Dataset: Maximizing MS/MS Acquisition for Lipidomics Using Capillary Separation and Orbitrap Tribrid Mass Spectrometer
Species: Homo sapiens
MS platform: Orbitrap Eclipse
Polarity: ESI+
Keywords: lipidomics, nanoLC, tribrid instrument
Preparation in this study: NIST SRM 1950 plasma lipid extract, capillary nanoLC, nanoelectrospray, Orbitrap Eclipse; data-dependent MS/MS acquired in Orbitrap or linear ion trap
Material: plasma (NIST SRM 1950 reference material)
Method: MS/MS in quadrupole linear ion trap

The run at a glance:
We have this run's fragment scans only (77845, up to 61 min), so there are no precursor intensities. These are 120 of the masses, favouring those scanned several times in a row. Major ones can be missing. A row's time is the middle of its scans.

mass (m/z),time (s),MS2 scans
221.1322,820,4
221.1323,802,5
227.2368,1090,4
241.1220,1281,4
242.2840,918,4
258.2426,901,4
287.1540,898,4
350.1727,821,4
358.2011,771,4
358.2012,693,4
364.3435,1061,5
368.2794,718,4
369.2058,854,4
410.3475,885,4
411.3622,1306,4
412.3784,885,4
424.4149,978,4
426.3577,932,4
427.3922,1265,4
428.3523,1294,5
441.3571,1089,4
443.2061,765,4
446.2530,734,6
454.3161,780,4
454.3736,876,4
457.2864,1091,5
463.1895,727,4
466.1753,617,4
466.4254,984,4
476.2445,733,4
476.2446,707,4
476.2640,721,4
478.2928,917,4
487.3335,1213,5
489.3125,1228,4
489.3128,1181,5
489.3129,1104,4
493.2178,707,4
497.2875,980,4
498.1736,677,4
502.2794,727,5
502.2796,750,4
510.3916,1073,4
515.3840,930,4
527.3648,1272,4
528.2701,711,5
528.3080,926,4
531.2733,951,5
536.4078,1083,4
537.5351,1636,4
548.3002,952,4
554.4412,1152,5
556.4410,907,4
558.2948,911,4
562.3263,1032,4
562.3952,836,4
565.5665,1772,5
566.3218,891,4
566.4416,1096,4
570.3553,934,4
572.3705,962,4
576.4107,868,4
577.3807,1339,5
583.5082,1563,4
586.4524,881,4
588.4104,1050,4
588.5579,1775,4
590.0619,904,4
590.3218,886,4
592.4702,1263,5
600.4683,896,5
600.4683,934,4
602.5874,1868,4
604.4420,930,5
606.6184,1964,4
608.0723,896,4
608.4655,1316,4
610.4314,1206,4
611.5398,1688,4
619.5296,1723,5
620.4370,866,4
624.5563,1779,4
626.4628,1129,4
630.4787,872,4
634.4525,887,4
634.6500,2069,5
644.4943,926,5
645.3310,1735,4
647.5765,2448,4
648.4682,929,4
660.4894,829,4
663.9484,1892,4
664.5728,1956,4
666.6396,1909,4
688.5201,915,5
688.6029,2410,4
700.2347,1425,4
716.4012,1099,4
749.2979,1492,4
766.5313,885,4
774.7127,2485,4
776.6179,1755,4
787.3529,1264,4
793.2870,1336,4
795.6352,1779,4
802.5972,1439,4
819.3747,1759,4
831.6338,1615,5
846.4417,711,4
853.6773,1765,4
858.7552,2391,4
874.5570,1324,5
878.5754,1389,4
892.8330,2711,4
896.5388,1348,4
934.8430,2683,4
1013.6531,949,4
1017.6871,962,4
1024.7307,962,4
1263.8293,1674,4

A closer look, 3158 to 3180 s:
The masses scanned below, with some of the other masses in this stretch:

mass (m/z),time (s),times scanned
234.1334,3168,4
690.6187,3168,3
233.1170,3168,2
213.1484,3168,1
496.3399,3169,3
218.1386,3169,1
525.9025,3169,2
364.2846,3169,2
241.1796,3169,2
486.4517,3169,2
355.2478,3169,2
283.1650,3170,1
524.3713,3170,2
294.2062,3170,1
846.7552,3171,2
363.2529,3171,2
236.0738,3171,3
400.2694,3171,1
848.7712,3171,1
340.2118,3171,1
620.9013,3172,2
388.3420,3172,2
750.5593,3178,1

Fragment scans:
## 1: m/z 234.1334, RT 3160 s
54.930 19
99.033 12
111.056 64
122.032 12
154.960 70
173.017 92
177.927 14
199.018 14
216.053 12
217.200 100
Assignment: Tentative composition C10H20NO5+. Much of the strong signal is not assigned to this ion.

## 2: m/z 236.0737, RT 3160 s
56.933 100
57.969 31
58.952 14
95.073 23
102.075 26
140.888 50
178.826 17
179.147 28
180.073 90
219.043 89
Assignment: Tentative composition C12H14NO2S+. This scan alone may not settle the call. Much of the strong signal is not assigned to this ion.

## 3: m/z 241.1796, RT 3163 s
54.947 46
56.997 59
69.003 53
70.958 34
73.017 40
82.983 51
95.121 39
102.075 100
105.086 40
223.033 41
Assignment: Losses from the precursor: C6H10O4 to 95.121.

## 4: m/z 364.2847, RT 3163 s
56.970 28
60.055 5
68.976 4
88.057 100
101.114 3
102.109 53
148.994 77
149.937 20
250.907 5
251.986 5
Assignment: Tentative composition C22H38NO3+. Much of the strong signal is not assigned to this ion.

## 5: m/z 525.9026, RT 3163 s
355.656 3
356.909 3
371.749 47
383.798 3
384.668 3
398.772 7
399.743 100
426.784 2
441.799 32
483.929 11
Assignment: Reads as inorganic or metal-containing ion.

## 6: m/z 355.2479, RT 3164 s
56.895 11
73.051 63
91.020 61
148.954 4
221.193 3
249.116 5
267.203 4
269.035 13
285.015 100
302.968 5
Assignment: Reads as siloxane background ion. This scan alone may not settle the call.

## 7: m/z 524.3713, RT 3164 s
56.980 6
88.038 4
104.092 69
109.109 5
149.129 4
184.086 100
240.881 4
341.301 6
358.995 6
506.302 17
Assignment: Tentative composition C26H55NO7P+. This scan alone may not settle the call.

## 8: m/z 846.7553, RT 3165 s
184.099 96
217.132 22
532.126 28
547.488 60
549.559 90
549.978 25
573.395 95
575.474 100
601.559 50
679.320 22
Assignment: Tentative composition C53H100NO6+. Much of the strong signal is not assigned to this ion.

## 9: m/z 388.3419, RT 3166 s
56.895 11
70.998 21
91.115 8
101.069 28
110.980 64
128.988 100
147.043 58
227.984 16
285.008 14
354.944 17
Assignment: Tentative composition C22H46NO4+. Much of the strong signal is not assigned to this ion.

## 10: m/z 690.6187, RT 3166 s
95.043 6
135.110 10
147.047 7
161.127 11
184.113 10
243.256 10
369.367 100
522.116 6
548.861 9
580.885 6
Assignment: Tentative composition C47H80NO2+. Much of the strong signal is not assigned to this ion.

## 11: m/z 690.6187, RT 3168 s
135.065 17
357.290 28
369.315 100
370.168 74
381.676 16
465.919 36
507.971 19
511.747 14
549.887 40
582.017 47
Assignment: No confident match or formula.

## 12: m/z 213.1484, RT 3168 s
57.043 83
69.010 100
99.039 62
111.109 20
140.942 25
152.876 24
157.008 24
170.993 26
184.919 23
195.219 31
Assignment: No annotation.

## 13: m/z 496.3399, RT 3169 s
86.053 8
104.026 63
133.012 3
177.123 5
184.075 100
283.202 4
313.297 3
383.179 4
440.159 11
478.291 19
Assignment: Tentative composition C24H51NO7P+.
Fragment ions:
184.075: C12H10NO+
283.202: C13H32O4P+

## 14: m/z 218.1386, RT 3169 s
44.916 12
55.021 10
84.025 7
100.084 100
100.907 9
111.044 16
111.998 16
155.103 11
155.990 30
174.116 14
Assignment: Tentative composition C10H20NO4+. Much of the strong signal is not assigned to this ion.

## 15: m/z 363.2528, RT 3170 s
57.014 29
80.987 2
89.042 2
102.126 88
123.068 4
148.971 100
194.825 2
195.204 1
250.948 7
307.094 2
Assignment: Tentative composition C22H35O4+. This scan alone may not settle the call. Much of the strong signal is not assigned to this ion.

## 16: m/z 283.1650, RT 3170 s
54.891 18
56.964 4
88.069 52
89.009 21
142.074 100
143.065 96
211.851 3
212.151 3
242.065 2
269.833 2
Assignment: Tentative composition C14H23N2O4+. This scan alone may not settle the call. Much of the strong signal is not assigned to this ion.

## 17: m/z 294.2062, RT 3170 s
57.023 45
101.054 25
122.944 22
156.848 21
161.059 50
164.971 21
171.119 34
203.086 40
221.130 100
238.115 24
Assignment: Tentative composition C17H28NO3+. Much of the strong signal is not assigned to this ion.

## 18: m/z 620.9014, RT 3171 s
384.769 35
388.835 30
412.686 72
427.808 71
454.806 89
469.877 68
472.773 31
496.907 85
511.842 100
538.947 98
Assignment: Reads as inorganic or metal-containing ion.

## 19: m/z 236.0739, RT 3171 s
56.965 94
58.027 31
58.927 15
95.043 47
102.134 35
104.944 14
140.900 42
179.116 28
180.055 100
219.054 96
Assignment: Tentative composition C12H14NO2S+. This scan alone may not settle the call. Much of the strong signal is not assigned to this ion.

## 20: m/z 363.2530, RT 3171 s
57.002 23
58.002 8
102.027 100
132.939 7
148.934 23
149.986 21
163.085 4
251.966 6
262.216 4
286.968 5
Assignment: Tentative composition C22H35O4+. Much of the strong signal is not assigned to this ion.

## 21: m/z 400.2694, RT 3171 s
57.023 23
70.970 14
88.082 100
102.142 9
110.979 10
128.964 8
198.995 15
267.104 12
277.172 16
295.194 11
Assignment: Composition C21H38NO6+; not identified further. This scan alone may not settle the call. Much of the strong signal is not assigned to this ion.

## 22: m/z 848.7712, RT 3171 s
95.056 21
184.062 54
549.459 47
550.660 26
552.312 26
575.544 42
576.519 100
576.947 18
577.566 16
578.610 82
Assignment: Tentative composition C53H102NO6+.

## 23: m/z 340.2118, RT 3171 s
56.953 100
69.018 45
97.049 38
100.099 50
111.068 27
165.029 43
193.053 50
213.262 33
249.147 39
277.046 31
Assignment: Tentative composition C18H30NO5+. Much of the strong signal is not assigned to this ion.

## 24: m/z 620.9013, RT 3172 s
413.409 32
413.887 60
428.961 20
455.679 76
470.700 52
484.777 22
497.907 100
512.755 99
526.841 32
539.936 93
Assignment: Reads as inorganic or metal-containing ion.

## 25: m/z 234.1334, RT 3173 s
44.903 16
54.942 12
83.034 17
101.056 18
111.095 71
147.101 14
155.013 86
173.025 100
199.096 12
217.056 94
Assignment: Losses from the precursor: H2O + NH3 to 199.096.

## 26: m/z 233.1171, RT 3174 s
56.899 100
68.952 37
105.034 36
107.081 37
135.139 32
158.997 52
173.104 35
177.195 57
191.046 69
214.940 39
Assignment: Tentative composition C14H17O3+. Much of the strong signal is not assigned to this ion.

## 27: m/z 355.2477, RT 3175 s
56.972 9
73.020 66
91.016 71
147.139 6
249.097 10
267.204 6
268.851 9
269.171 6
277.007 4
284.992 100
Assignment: Reads as siloxane background ion. This scan alone may not settle the call.

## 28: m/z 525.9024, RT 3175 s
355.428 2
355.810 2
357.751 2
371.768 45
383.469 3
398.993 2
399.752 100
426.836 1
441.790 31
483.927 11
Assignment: Reads as inorganic or metal-containing ion.

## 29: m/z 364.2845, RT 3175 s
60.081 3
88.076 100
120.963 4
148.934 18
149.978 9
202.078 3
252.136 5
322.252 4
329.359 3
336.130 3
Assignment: Composition C22H38NO3+; not identified further.
Fragment ions:
88.076: C4H10NO+

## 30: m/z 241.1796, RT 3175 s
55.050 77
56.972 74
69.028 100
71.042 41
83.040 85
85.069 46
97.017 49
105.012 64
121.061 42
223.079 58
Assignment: Not annotated.

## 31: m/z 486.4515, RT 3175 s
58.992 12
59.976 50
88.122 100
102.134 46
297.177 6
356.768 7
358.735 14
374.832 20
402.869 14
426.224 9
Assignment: Tentative composition C29H60NO4+. Much of the strong signal is not assigned to this ion.

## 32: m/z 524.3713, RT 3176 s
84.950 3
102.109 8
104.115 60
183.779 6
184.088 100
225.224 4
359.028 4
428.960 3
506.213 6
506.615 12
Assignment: Tentative composition C26H55NO7P+.

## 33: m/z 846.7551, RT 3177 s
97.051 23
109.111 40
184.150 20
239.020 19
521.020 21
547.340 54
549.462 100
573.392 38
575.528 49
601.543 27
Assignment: Tentative composition C53H100NO6+. Much of the strong signal is not assigned to this ion.

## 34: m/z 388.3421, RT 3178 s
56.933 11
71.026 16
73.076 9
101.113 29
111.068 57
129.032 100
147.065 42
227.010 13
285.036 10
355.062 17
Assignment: Tentative composition C22H46NO4+.

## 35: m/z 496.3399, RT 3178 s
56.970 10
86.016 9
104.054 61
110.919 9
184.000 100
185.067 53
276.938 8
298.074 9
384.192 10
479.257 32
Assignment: Tentative composition C24H51NO7P+.
Fragment ions:
184.000: C3H7NO6P+
185.067: C8H11NO4+•

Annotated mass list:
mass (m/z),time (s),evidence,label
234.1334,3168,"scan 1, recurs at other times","tentatively C10H20NO5+ (the spectrum may be mixed) (perhaps background, or a peak's tail)"
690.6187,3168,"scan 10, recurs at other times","tentatively C47H80NO2+ (the spectrum may be mixed) (perhaps background, or a peak's tail)"
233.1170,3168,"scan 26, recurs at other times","tentatively C14H17O3+ (the spectrum may be mixed) (perhaps background, or a peak's tail)"
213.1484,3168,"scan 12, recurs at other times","unassigned (perhaps background, or a peak's tail)"
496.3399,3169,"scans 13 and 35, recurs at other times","tentatively C24H51NO7P+ (perhaps background, or a peak's tail)"
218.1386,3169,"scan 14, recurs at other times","tentatively C10H20NO4+ (the spectrum may be mixed) (perhaps background, or a peak's tail)"
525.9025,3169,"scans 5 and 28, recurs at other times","probably an inorganic or metal-containing ion (perhaps background, or a peak's tail)"
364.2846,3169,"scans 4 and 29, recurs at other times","tentatively C22H38NO3+ (the spectrum may be mixed) (perhaps background, or a peak's tail)"
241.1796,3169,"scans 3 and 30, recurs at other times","unassigned (perhaps background, or a peak's tail)"
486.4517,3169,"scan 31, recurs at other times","tentatively C29H60NO4+ (the spectrum may be mixed) (perhaps background, or a peak's tail)"
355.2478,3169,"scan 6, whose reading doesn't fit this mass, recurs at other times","unassigned (perhaps background, or a peak's tail)"
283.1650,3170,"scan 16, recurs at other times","tentatively C14H23N2O4+ (the spectrum may be mixed) (perhaps background, or a peak's tail)"
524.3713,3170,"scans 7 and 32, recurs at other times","tentatively C26H55NO7P+ (perhaps background, or a peak's tail)"
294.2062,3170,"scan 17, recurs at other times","tentatively C17H28NO3+ (the spectrum may be mixed) (perhaps background, or a peak's tail)"
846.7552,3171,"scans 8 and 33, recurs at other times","tentatively C53H100NO6+ (the spectrum may be mixed) (perhaps background, or a peak's tail)"
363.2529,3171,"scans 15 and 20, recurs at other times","tentatively C22H35O4+ (the spectrum may be mixed) (perhaps background, or a peak's tail)"
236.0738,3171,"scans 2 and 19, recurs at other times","tentatively C12H14NO2S+ (the spectrum may be mixed) (perhaps background, or a peak's tail)"
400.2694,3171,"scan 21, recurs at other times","probably C21H38NO6+ (the spectrum may be mixed) (perhaps background, or a peak's tail)"
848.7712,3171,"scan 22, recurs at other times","tentatively C53H102NO6+ (perhaps background, or a peak's tail)"
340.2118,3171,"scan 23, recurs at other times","tentatively C18H30NO5+ (the spectrum may be mixed) (perhaps background, or a peak's tail)"
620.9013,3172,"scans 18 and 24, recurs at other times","probably an inorganic or metal-containing ion (perhaps background, or a peak's tail)"
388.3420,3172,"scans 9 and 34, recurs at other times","tentatively C22H46NO4+ (the spectrum may be mixed) (perhaps background, or a peak's tail)"
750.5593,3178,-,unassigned